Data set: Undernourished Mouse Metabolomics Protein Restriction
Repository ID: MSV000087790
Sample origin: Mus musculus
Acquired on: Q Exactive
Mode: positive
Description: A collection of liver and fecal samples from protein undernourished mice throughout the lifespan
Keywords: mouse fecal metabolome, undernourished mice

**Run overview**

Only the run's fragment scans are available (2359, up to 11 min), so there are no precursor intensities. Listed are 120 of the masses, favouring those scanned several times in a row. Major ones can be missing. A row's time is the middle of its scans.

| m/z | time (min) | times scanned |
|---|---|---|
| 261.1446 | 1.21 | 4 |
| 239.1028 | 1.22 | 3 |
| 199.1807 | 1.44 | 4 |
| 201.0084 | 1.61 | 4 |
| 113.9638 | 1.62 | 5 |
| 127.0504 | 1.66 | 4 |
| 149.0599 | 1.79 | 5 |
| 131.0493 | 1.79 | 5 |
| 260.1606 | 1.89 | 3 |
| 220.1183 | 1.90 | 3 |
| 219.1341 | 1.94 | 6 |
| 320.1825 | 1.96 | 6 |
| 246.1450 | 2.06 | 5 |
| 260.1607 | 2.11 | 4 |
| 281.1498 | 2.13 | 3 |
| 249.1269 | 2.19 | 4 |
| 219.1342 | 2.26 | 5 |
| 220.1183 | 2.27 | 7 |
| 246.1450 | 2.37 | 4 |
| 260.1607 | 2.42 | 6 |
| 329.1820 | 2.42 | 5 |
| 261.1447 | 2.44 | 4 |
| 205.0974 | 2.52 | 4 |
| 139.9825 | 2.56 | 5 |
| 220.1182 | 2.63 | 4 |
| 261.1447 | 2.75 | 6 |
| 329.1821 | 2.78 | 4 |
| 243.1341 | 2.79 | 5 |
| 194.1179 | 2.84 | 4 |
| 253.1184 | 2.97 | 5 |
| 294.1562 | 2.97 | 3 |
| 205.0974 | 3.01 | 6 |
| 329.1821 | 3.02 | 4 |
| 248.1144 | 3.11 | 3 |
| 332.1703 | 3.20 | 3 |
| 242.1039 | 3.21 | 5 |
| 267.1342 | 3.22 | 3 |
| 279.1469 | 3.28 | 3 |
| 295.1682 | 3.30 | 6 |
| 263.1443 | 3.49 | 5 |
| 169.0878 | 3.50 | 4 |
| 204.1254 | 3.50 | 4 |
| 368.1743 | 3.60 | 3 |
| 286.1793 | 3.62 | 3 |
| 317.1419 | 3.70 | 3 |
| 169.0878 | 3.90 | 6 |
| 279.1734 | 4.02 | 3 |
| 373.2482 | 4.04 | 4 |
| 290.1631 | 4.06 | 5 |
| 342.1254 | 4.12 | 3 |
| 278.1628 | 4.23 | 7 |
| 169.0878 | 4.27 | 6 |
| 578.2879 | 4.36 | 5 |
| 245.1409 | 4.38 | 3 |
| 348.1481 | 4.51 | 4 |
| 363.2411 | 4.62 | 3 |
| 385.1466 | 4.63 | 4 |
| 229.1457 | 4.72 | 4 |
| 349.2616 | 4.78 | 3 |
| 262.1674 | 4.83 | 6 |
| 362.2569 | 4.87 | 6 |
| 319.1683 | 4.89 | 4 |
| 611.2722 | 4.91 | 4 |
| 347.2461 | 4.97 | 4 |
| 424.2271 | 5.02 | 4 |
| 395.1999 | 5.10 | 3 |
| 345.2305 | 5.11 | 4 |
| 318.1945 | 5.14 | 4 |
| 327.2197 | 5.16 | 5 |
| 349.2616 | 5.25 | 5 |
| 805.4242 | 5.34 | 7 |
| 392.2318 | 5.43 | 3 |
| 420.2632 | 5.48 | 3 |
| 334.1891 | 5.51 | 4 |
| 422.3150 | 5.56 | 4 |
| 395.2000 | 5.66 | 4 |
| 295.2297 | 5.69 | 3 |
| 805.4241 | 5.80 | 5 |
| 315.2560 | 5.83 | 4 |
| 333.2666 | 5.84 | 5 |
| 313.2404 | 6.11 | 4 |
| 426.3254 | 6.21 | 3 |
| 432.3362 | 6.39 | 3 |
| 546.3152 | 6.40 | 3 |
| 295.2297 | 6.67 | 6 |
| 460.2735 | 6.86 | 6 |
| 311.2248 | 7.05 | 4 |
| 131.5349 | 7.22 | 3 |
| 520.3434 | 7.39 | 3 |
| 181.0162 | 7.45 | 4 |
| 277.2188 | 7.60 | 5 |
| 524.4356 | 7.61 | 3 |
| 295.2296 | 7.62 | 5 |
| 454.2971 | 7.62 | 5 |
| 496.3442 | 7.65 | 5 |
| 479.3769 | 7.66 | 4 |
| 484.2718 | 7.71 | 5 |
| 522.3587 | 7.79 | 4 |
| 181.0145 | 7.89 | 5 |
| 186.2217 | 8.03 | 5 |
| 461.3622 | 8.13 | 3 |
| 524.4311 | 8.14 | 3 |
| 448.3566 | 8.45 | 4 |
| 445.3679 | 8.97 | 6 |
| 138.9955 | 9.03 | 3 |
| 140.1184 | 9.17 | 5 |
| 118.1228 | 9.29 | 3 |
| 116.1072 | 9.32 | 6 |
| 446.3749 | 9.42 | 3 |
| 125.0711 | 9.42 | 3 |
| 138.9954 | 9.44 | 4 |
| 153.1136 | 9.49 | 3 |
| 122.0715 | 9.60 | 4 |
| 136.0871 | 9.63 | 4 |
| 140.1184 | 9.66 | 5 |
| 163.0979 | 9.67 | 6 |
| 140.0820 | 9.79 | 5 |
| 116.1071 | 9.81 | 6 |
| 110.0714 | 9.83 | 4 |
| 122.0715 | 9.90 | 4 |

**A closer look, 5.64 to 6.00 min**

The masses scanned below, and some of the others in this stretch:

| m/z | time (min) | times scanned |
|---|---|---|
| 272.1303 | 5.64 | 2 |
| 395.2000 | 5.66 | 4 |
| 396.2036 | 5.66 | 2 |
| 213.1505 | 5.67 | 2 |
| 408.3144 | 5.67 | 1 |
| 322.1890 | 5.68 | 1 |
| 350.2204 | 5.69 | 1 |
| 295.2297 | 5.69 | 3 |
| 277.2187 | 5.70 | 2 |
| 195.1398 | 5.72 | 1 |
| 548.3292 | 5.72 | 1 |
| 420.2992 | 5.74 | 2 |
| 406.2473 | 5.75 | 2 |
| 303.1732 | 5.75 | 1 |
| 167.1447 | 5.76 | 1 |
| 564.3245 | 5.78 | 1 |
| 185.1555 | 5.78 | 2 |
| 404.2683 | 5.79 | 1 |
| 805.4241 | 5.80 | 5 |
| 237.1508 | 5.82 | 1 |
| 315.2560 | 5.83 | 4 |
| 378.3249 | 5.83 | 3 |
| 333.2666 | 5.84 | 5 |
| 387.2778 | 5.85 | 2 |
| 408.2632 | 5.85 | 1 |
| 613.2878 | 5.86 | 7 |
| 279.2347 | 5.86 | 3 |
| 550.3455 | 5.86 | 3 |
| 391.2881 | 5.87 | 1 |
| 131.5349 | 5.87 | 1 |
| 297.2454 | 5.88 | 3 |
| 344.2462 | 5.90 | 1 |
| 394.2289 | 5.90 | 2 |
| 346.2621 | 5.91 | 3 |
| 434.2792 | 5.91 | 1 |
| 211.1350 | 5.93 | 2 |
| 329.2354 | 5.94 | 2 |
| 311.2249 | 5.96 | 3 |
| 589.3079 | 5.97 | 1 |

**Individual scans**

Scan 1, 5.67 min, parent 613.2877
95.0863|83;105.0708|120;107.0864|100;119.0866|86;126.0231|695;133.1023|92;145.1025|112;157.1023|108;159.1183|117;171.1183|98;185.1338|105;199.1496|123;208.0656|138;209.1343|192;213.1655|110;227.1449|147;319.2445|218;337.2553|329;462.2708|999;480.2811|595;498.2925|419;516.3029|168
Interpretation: [M+NH4]+ of C26H45NO10S2; a weak lead is 3-Sulfocholyltaurine, CC(CCC(=O)NCCS(=O)(=O)O)C1CCC2C3C(O)CC4CC(OS(=O)(=O)O)CCC4(C)C3CC(O)C12C or something close to it. Confidence 0.52. Class: Steroids and steroid derivatives.
Structure candidates for C26H45NO10S2 [M+NH4]+, most likely first: 3-Sulfocholyltaurine, CC(CCC(=O)NCCS(=O)(=O)O)C1CCC2C3C(O)CC4CC(OS(=O)(=O)O)CCC4(C)C3CC(O)C12C 0.26; CC(CCC(=O)NCCS(=O)(=O)O)C1CCC2C3C(OS(=O)(=O)O)CC4CC(O)CCC4(C)C3CC(O)C12C 0.16; something else 0.58
Peak formulas, by exact mass: 95.0863 = C7H11+; 105.0708 = C8H9+; 107.0864 = C8H11+; 119.0866 = C9H11+; 126.0231 = C2H8NO3S+; 133.1023 = C10H13+; 145.1025 = C11H13+; 157.1023 = C12H13+; 159.1183 = C12H15+; 171.1183 = C13H15+; 185.1338 = C14H17+; 199.1496 = C15H19+; 208.0656 = C7H14NO4S+; 213.1655 = C16H21+; 227.1449 = C16H19O+; 498.2925 = C23H48NO6S2+; 516.3029 = C26H46NO7S+

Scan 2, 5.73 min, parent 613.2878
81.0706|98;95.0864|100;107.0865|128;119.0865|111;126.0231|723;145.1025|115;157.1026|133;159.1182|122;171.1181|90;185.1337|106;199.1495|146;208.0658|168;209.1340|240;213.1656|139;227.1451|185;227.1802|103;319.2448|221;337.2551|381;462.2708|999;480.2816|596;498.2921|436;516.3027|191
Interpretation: [M+NH4]+ of C26H45NO10S2; a weak lead is 3-Sulfocholyltaurine, CC(CCC(=O)NCCS(=O)(=O)O)C1CCC2C3C(O)CC4CC(OS(=O)(=O)O)CCC4(C)C3CC(O)C12C or something close to it. Confidence 0.52.
Structure candidates for C26H45NO10S2 [M+NH4]+, most likely first: 3-Sulfocholyltaurine, CC(CCC(=O)NCCS(=O)(=O)O)C1CCC2C3C(O)CC4CC(OS(=O)(=O)O)CCC4(C)C3CC(O)C12C 0.26; CC(CCC(=O)NCCS(=O)(=O)O)C1CCC2C3C(OS(=O)(=O)O)CC4CC(O)CCC4(C)C3CC(O)C12C 0.16; something else 0.58
Peak formulas, by exact mass: 81.0706 = C6H9+; 95.0864 = C7H11+; 107.0865 = C8H11+; 119.0865 = C9H11+; 126.0231 = C2H8NO3S+; 145.1025 = C11H13+; 157.1026 = C12H13+; 159.1182 = C12H15+; 171.1181 = C13H15+; 185.1337 = C14H17+; 199.1495 = C15H19+; 208.0658 = C7H14NO4S+; 213.1656 = C16H21+; 227.1451 = C16H19O+; 227.1802 = C17H23+; 498.2921 = C23H48NO6S2+; 516.3027 = C26H46NO7S+

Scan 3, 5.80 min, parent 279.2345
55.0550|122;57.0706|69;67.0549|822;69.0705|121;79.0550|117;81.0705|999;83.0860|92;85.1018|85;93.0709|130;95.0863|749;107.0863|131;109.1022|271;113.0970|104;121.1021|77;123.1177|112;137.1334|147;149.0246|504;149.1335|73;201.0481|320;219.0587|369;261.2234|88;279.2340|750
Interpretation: Ion formula C18H31O2+; adduct and structure open. This scan alone may not settle the call. Confidence 0.96.
Peak formulas, by exact mass: 55.0550 = C4H7+; 57.0706 = C4H9+; 67.0549 = C5H7+; 69.0705 = C5H9+; 79.0550 = C6H7+; 81.0705 = C6H9+; 83.0860 = C6H11+; 85.1018 = C6H13+; 93.0709 = C7H9+; 95.0863 = C7H11+; 107.0863 = C8H11+; 109.1022 = C8H13+; 113.0970 = C7H13O+; 121.1021 = C9H13+; 123.1177 = C9H15+; 137.1334 = C10H17+; 149.1335 = C11H17+; 261.2234 = C18H29O+; 279.2340 = precursor

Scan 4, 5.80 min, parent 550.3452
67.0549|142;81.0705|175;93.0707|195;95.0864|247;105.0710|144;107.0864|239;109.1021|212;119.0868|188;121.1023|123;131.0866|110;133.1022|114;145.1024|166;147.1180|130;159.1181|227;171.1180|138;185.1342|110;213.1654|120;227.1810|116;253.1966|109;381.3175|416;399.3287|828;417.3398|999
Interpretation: Likely formula C27H48O8S ([M+NH4]+, ion C27H52NO8S+). Confidence 0.94. Class: Steroids and steroid derivatives.
Structure candidates for C27H48O8S [M+NH4]+, most likely first: CC(CCCC(C)(O)COS(=O)(=O)O)C1CCC2C3C(O)CC4CC(O)CCC4(C)C3CC(O)C12C 0.14; 5b-Cyprinol sulfate, CC(CCCC(CO)COS(=O)(=O)O)C1CCC2C3C(O)CC4CC(O)CCC4(C)C3CC(O)C12C 0.06; CC(CO)C(CCC(C)C1CCC2C3C(O)CC4CC(O)CCC4(C)C3CC(O)C12C)OS(=O)(=O)O (in silico) 0.03; something else 0.77
Peak formulas, by exact mass: 67.0549 = C5H7+; 81.0705 = C6H9+; 93.0707 = C7H9+; 95.0864 = C7H11+; 105.0710 = C8H9+; 107.0864 = C8H11+; 109.1021 = C8H13+; 119.0868 = C9H11+; 121.1023 = C9H13+; 131.0866 = C10H11+; 133.1022 = C10H13+; 145.1024 = C11H13+; 147.1180 = C11H15+; 159.1181 = C12H15+; 171.1180 = C13H15+; 185.1342 = C14H17+; 213.1654 = C16H21+; 227.1810 = C17H23+; 253.1966 = C19H25+; 381.3175 = C24H45OS+; 399.3287 = C24H47O2S+; 417.3398 = C24H49O3S+

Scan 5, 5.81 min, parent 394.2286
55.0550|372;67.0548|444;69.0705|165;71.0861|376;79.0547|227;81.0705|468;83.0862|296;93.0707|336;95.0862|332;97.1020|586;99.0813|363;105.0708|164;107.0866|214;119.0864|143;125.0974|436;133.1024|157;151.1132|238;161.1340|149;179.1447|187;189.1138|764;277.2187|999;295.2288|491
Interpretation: Likely formula C18H32O6S ([M+NH4]+, ion C18H36NO6S+). This scan alone may not settle the call. Confidence 0.85.
Peak formulas, by exact mass: 55.0550 = C4H7+; 67.0548 = C5H7+; 69.0705 = C5H9+; 71.0861 = C5H11+; 79.0547 = C6H7+; 81.0705 = C6H9+; 83.0862 = C6H11+; 93.0707 = C7H9+; 95.0862 = C7H11+; 97.1020 = C7H13+; 99.0813 = C6H11O+; 105.0708 = C8H9+; 107.0866 = C8H11+; 119.0864 = C9H11+; 125.0974 = C8H13O+; 133.1024 = C10H13+; 151.1132 = C10H15O+; 161.1340 = C12H17+; 179.1447 = C12H19O+; 189.1138 = C9H17O4+; 277.2187 = C15H33O2S+; 295.2288 = C18H31O3+

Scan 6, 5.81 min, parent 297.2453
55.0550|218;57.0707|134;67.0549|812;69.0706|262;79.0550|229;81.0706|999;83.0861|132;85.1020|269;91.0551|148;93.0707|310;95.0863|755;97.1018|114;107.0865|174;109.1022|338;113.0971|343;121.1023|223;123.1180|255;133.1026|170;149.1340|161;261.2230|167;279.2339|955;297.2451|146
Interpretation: Ion formula C18H33O3+; adduct and structure open. This scan alone may not settle the call. Confidence 0.98.
Peak formulas, by exact mass: 55.0550 = C4H7+; 57.0707 = C4H9+; 67.0549 = C5H7+; 69.0706 = C5H9+; 79.0550 = C6H7+; 81.0706 = C6H9+; 83.0861 = C6H11+; 85.1020 = C6H13+; 91.0551 = C7H7+; 93.0707 = C7H9+; 95.0863 = C7H11+; 97.1018 = C7H13+; 107.0865 = C8H11+; 109.1022 = C8H13+; 113.0971 = C7H13O+; 121.1023 = C9H13+; 123.1180 = C9H15+; 133.1026 = C10H13+; 149.1340 = C11H17+; 261.2230 = C18H29O+; 279.2339 = C18H31O2+; 297.2451 = precursor

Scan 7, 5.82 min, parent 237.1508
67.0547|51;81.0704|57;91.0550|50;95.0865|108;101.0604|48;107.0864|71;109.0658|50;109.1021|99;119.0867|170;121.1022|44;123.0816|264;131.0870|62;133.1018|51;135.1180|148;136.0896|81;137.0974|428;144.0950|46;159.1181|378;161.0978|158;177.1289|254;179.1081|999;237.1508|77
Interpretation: Likely formula C14H20O3 ([M+H]+, ion C14H21O3+). This scan alone may not settle the call. Confidence 0.81.
Structure candidates for C14H20O3 [M+H]+, most likely first: CC(=O)C=C(C)C12OOC(C=C1C)CC2(C)C 0.35; CC(=O)C=C(C)C12OC1(C)C1OC1CC2(C)C 0.06; CC(=O)C=CC12OC1(C)C1(CCC2(C)C)CO1 0.05; something else 0.54
Peak formulas, by exact mass: 67.0547 = C5H7+; 81.0704 = C6H9+; 91.0550 = C7H7+; 95.0865 = C7H11+; 101.0604 = C5H9O2+; 107.0864 = C8H11+; 109.0658 = C7H9O+; 109.1021 = C8H13+; 119.0867 = C9H11+; 121.1022 = C9H13+; 123.0816 = C8H11O+; 131.0870 = C10H11+; 133.1018 = C10H13+; 135.1180 = C10H15+; 137.0974 = C9H13O+; 159.1181 = C12H15+; 161.0978 = C11H13O+; 177.1289 = C12H17O+; 179.1081 = C11H15O2+; 237.1508 = precursor

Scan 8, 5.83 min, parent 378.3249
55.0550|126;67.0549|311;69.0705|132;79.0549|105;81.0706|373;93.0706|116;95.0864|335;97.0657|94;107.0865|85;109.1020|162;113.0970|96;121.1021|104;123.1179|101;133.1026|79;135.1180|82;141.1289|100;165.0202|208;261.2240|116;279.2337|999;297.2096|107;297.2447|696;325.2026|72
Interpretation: Likely formula C20H40O5 ([M+NH4]+, ion C20H44NO5+). Confidence 0.83.
Peak formulas, by exact mass: 55.0550 = C4H7+; 67.0549 = C5H7+; 69.0705 = C5H9+; 79.0549 = C6H7+; 81.0706 = C6H9+; 93.0706 = C7H9+; 95.0864 = C7H11+; 97.0657 = C6H9O+; 107.0865 = C8H11+; 109.1020 = C8H13+; 113.0970 = C7H13O+; 121.1021 = C9H13+; 123.1179 = C9H15+; 133.1026 = C10H13+; 135.1180 = C10H15+; 141.1289 = C9H17O+; 261.2240 = C18H29O+; 279.2337 = C18H31O2+; 297.2447 = C18H33O3+

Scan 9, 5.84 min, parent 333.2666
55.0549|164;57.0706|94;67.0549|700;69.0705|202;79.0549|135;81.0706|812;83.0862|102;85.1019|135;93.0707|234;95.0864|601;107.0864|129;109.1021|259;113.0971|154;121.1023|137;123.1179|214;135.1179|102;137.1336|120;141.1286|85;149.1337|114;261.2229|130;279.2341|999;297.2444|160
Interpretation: Tentative composition C18H37O5+. Another ion of the same compound would help confirm this. Confidence 0.50.
Peak formulas, by exact mass: 55.0549 = C4H7+; 57.0706 = C4H9+; 67.0549 = C5H7+; 69.0705 = C5H9+; 79.0549 = C6H7+; 81.0706 = C6H9+; 83.0862 = C6H11+; 85.1019 = C6H13+; 93.0707 = C7H9+; 95.0864 = C7H11+; 107.0864 = C8H11+; 109.1021 = C8H13+; 113.0971 = C7H13O+; 121.1023 = C9H13+; 123.1179 = C9H15+; 135.1179 = C10H15+; 137.1336 = C10H17+; 141.1286 = C9H17O+; 149.1337 = C11H17+; 261.2229 = C18H29O+; 279.2341 = C18H31O2+; 297.2444 = C18H33O3+

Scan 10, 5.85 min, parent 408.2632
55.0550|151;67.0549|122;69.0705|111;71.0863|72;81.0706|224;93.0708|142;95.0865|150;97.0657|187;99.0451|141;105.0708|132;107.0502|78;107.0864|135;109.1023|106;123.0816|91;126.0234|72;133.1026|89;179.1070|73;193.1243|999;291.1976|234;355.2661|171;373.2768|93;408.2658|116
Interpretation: Tentative composition C19H38NO8+. Another ion of the same compound would help confirm this. Confidence 0.75.
Peak formulas, by exact mass: 55.0550 = C4H7+; 67.0549 = C5H7+; 69.0705 = C5H9+; 71.0863 = C5H11+; 81.0706 = C6H9+; 93.0708 = C7H9+; 95.0865 = C7H11+; 97.0657 = C6H9O+; 99.0451 = C5H7O2+; 105.0708 = C8H9+; 107.0502 = C7H7O+; 107.0864 = C8H11+; 109.1023 = C8H13+; 123.0816 = C8H11O+; 133.1026 = C10H13+; 179.1070 = C11H15O2+; 193.1243 = C12H17O2+; 291.1976 = C18H27O3+; 408.2658 = precursor

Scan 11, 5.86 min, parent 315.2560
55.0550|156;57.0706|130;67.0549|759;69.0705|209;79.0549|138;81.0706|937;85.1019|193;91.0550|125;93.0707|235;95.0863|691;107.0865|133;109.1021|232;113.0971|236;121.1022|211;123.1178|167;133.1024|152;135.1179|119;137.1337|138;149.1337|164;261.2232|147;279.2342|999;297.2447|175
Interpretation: Ion formula C18H35O4+; adduct and structure open. Another ion of the same compound would help confirm this. Confidence 0.96.
Peak formulas, by exact mass: 55.0550 = C4H7+; 57.0706 = C4H9+; 67.0549 = C5H7+; 69.0705 = C5H9+; 79.0549 = C6H7+; 81.0706 = C6H9+; 85.1019 = C6H13+; 91.0550 = C7H7+; 93.0707 = C7H9+; 95.0863 = C7H11+; 107.0865 = C8H11+; 109.1021 = C8H13+; 113.0971 = C7H13O+; 121.1022 = C9H13+; 123.1178 = C9H15+; 133.1024 = C10H13+; 135.1179 = C10H15+; 137.1337 = C10H17+; 149.1337 = C11H17+; 261.2232 = C18H29O+; 279.2342 = C18H31O2+; 297.2447 = C18H33O3+

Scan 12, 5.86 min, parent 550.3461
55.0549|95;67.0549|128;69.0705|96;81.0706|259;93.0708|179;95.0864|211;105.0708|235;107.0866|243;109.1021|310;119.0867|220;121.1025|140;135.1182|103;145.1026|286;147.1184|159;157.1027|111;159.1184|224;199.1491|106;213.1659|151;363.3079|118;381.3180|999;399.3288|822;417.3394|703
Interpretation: [M+NH4]+ of C27H48O8S: 5b-Cyprinol sulfate, CC(CCCC(CO)COS(=O)(=O)O)C1CCC2C3C(O)CC4CC(O)CCC4(C)C3CC(O)C12C, or an isomer much like it. Confidence 0.91.
Structure candidates for C27H48O8S [M+NH4]+, most likely first: 5b-Cyprinol sulfate, CC(CCCC(CO)COS(=O)(=O)O)C1CCC2C3C(O)CC4CC(O)CCC4(C)C3CC(O)C12C 0.36; CC(CCCC(C)(O)COS(=O)(=O)O)C1CCC2C3C(O)CC4CC(O)CCC4(C)C3CC(O)C12C 0.08; CC(COS(=O)(=O)O)C(O)CCC(C)C1CCC2C3C(O)CC4CC(O)CCC4(C)C3CC(O)C12C 0.04; something else 0.52
Peak formulas, by exact mass: 55.0549 = C4H7+; 67.0549 = C5H7+; 69.0705 = C5H9+; 81.0706 = C6H9+; 93.0708 = C7H9+; 95.0864 = C7H11+; 105.0708 = C8H9+; 107.0866 = C8H11+; 109.1021 = C8H13+; 119.0867 = C9H11+; 121.1025 = C9H13+; 135.1182 = C10H15+; 145.1026 = C11H13+; 147.1184 = C11H15+; 157.1027 = C12H13+; 159.1184 = C12H15+; 199.1491 = C15H19+; 213.1659 = C16H21+; 363.3079 = C24H43S+; 381.3180 = C24H45OS+; 399.3288 = C24H47O2S+; 417.3394 = C24H49O3S+

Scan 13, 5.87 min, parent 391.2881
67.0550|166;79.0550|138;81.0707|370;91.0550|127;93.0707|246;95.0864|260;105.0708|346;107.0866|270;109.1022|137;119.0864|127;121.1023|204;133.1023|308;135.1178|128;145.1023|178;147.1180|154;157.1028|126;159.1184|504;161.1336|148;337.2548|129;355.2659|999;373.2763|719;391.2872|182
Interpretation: C24H40O5, seen as [M+H-H2O]+. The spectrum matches cholic acid, OC1CC2C(C(O)CC3CC(O)CCC32C)C2CCC(C(C)CCC(=O)O)C12C (MSI level 2).
Peak formulas, by exact mass: 67.0550 = C5H7+; 79.0550 = C6H7+; 81.0707 = C6H9+; 91.0550 = C7H7+; 93.0707 = C7H9+; 95.0864 = C7H11+; 105.0708 = C8H9+; 107.0866 = C8H11+; 109.1022 = C8H13+; 119.0864 = C9H11+; 121.1023 = C9H13+; 133.1023 = C10H13+; 135.1178 = C10H15+; 145.1023 = C11H13+; 147.1180 = C11H15+; 157.1028 = C12H13+; 159.1184 = C12H15+; 161.1336 = C12H17+; 337.2548 = C24H33O+; 355.2659 = C24H35O2+; 373.2763 = C24H37O3+; 391.2872 = precursor

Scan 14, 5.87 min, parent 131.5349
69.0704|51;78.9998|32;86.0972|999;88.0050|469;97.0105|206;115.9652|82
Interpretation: Unassigned.

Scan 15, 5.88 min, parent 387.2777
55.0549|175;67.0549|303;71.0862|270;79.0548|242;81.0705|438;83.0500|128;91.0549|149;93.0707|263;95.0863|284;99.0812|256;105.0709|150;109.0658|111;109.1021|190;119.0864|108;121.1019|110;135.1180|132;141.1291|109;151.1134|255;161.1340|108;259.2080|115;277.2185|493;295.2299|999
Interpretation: Ion formula C21H39O6+; adduct and structure open. This scan alone may not settle the call. Confidence 0.92.
Peak formulas, by exact mass: 55.0549 = C4H7+; 67.0549 = C5H7+; 71.0862 = C5H11+; 79.0548 = C6H7+; 81.0705 = C6H9+; 83.0500 = C5H7O+; 91.0549 = C7H7+; 93.0707 = C7H9+; 95.0863 = C7H11+; 99.0812 = C6H11O+; 105.0709 = C8H9+; 109.0658 = C7H9O+; 109.1021 = C8H13+; 119.0864 = C9H11+; 121.1019 = C9H13+; 135.1180 = C10H15+; 141.1291 = C9H17O+; 151.1134 = C10H15O+; 161.1340 = C12H17+; 259.2080 = C18H27O+; 277.2185 = C18H29O2+; 295.2299 = C18H31O3+

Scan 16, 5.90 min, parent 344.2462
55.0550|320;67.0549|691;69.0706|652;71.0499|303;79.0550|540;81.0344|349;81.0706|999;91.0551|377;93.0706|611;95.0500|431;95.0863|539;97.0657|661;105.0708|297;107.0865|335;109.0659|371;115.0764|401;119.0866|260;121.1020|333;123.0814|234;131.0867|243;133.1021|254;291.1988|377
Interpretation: Likely formula C18H30O5 ([M+NH4]+, ion C18H34NO5+). Confidence 0.96.
Peak formulas, by exact mass: 55.0550 = C4H7+; 67.0549 = C5H7+; 69.0706 = C5H9+; 71.0499 = C4H7O+; 79.0550 = C6H7+; 81.0344 = C5H5O+; 81.0706 = C6H9+; 91.0551 = C7H7+; 93.0706 = C7H9+; 95.0500 = C6H7O+; 95.0863 = C7H11+; 97.0657 = C6H9O+; 105.0708 = C8H9+; 107.0865 = C8H11+; 109.0659 = C7H9O+; 115.0764 = C6H11O2+; 119.0866 = C9H11+; 121.1020 = C9H13+; 123.0814 = C8H11O+; 131.0867 = C10H11+; 133.1021 = C10H13+; 291.1988 = C18H27O3+

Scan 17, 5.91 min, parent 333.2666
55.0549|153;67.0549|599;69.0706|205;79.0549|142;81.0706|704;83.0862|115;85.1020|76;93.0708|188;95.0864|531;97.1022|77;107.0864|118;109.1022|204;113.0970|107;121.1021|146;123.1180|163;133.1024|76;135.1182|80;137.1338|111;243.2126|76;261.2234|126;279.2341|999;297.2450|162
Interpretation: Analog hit: 13,14-dihydro Prostaglandin F1-alpha | CCCCCC(O)CCC1C(O)CC(O)C1CCCCCCC(=O)O | [M+H]+ | delta -26.0157 | -C2H2. Formula C18H36O5, [M+H]+. Suggests C2H2 fewer. The link is tentative.
Peak formulas, by exact mass: 55.0549 = C4H7+; 67.0549 = C5H7+; 69.0706 = C5H9+; 79.0549 = C6H7+; 81.0706 = C6H9+; 83.0862 = C6H11+; 93.0708 = C7H9+; 95.0864 = C7H11+; 97.1022 = C7H13+; 107.0864 = C8H11+; 109.1022 = C8H13+; 121.1021 = C9H13+; 123.1180 = C9H15+; 133.1024 = C10H13+; 135.1182 = C10H15+; 137.1338 = C10H17+; 243.2126 = C18H27+; 261.2234 = C18H29O+; 279.2341 = C18H31O2+; 297.2450 = C18H33O3+

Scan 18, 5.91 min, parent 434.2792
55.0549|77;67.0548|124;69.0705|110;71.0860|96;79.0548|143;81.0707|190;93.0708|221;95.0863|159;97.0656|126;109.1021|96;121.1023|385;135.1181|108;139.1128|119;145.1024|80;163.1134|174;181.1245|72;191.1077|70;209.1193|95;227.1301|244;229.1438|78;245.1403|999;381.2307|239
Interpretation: Likely formula C21H36O8 ([M+NH4]+, ion C21H40NO8+). Confidence 0.95.
Peak formulas, by exact mass: 55.0549 = C4H7+; 67.0548 = C5H7+; 69.0705 = C5H9+; 71.0860 = C5H11+; 79.0548 = C6H7+; 81.0707 = C6H9+; 93.0708 = C7H9+; 95.0863 = C7H11+; 97.0656 = C6H9O+; 109.1021 = C8H13+; 121.1023 = C9H13+; 135.1181 = C10H15+; 139.1128 = C9H15O+; 145.1024 = C11H13+; 163.1134 = C11H15O+; 181.1245 = C11H17O2+; 191.1077 = C12H15O2+; 209.1193 = C12H17O3+; 227.1301 = C12H19O4+; 229.1438 = C12H21O4+; 245.1403 = C12H21O5+; 381.2307 = C21H33O6+

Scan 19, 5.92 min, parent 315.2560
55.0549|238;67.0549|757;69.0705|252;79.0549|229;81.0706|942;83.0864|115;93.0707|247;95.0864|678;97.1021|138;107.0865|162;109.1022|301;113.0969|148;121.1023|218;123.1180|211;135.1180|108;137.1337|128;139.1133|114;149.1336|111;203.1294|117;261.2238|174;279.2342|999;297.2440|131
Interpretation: Comes out with scan 17, and the two masses fit one molecule, C18H36O5, as [M+H]+ there and [M+H-H2O]+ here. The ion is then C18H35O4+.
Peak formulas, by exact mass: 55.0549 = C4H7+; 67.0549 = C5H7+; 69.0705 = C5H9+; 79.0549 = C6H7+; 81.0706 = C6H9+; 83.0864 = C6H11+; 93.0707 = C7H9+; 95.0864 = C7H11+; 97.1021 = C7H13+; 107.0865 = C8H11+; 109.1022 = C8H13+; 113.0969 = C7H13O+; 121.1023 = C9H13+; 123.1180 = C9H15+; 135.1180 = C10H15+; 137.1337 = C10H17+; 139.1133 = C9H15O+; 149.1336 = C11H17+; 203.1294 = C10H19O4+; 261.2238 = C18H29O+; 279.2342 = C18H31O2+; 297.2440 = C18H33O3+

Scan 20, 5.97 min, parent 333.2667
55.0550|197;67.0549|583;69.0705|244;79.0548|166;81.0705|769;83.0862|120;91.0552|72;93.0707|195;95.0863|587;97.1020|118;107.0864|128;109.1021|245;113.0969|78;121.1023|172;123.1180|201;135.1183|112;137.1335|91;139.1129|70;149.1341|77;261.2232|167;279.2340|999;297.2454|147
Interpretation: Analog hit: 13,14-dihydro Prostaglandin F1-alpha | CCCCCC(O)CCC1C(O)CC(O)C1CCCCCCC(=O)O | [M+H]+ | delta -26.0157 | -C2H2. Formula C18H36O5, [M+H]+. Most simply C2H2 fewer, position undetermined. Treat the relationship as a lead only.
Peak formulas, by exact mass: 55.0550 = C4H7+; 67.0549 = C5H7+; 69.0705 = C5H9+; 79.0548 = C6H7+; 81.0705 = C6H9+; 83.0862 = C6H11+; 91.0552 = C7H7+; 93.0707 = C7H9+; 95.0863 = C7H11+; 97.1020 = C7H13+; 107.0864 = C8H11+; 109.1021 = C8H13+; 121.1023 = C9H13+; 123.1180 = C9H15+; 135.1183 = C10H15+; 137.1335 = C10H17+; 149.1341 = C11H17+; 261.2232 = C18H29O+; 279.2340 = C18H31O2+; 297.2454 = C18H33O3+

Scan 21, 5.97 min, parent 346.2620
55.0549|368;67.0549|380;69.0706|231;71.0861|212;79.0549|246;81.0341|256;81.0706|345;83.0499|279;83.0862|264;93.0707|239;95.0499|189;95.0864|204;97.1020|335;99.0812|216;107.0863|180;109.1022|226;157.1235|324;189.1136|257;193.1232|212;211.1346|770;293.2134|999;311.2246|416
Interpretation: Likely formula C18H32O5 ([M+NH4]+, ion C18H36NO5+). This scan alone may not settle the call. Confidence 0.91.
Peak formulas, by exact mass: 55.0549 = C4H7+; 67.0549 = C5H7+; 69.0706 = C5H9+; 71.0861 = C5H11+; 79.0549 = C6H7+; 81.0341 = C5H5O+; 81.0706 = C6H9+; 83.0499 = C5H7O+; 83.0862 = C6H11+; 93.0707 = C7H9+; 95.0499 = C6H7O+; 95.0864 = C7H11+; 97.1020 = C7H13+; 99.0812 = C6H11O+; 107.0863 = C8H11+; 109.1022 = C8H13+; 157.1235 = C9H17O2+; 189.1136 = C9H17O4+; 293.2134 = C18H29O3+; 311.2246 = C18H31O4+

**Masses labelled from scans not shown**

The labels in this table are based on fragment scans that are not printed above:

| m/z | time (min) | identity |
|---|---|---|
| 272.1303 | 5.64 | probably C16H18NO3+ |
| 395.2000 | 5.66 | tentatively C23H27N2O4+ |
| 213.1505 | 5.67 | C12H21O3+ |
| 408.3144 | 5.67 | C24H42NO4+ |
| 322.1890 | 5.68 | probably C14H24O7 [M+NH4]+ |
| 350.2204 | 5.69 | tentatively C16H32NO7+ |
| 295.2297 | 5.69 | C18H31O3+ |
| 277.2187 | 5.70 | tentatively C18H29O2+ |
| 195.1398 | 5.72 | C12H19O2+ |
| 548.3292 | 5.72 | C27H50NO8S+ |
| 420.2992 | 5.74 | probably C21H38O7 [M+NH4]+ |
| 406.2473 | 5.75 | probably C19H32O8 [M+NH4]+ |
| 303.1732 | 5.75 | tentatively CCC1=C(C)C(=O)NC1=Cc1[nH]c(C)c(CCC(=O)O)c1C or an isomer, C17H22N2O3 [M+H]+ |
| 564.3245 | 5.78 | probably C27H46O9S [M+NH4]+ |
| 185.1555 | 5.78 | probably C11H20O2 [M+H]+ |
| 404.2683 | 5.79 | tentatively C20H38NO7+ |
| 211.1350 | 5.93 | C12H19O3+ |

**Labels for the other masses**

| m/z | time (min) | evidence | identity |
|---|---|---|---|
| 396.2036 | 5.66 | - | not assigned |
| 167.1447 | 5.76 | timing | probably [M+H-H2O]+ of the molecule that gives 185.1555 (C11H20O2) |
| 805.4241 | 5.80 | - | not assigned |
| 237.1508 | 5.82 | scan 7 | probably C14H20O3 [M+H]+ |
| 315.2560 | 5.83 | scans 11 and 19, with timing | probably [M+H-H2O]+ of the molecule that gives 333.2666 (C18H36O5) |
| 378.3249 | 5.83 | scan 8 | probably C20H40O5 [M+NH4]+ |
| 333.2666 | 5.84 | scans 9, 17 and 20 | probably C18H36O5 [M+H]+ |
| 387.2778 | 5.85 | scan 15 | probably C21H39O6+ |
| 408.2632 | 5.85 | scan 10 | tentatively C19H38NO8+ |
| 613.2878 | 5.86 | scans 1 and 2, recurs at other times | tentatively 3-Sulfocholyltaurine or an isomer, C26H45NO10S2 [M+NH4]+ (perhaps background, or a peak's tail) |
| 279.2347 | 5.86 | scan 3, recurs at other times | probably C18H31O2+ (perhaps background, or a peak's tail) |
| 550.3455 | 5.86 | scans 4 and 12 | 5b-Cyprinol sulfate or an isomer, C27H48O8S [M+NH4]+ |
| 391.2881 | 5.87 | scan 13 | putatively cholic acid, C24H40O5 [M+H-H2O]+ |
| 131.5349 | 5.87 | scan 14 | not assigned |
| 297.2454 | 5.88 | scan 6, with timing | probably [M+H-2H2O]+ of the molecule that gives 333.2666 (C18H36O5) |
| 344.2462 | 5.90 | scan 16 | probably C18H30O5 [M+NH4]+ |
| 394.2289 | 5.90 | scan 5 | probably C18H32O6S [M+NH4]+ |
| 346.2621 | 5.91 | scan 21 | probably C18H32O5 [M+NH4]+ |
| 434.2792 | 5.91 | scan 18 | probably C21H36O8 [M+NH4]+ |
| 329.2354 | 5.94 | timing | probably [M+H]+ of the molecule that gives 346.2621 (C18H32O5) |
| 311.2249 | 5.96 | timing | probably [M+H-H2O]+ of the molecule that gives 346.2621 (C18H32O5) |
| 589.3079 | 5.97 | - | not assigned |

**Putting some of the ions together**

- At 5.78 min, 2 masses probably come from one molecule, C11H20O2: 185.1555 [M+H]+ and 167.1447 [M+H-H2O]+.
- At 5.84 min, 3 masses probably come from one molecule, C18H36O5: 333.2666 [M+H]+, 315.2560 [M+H-H2O]+ and 297.2454 [M+H-2H2O]+.
- At 5.91 min, 3 masses probably come from one molecule, C18H32O5: 346.2621 [M+NH4]+, 329.2354 [M+H]+ and 311.2249 [M+H-H2O]+.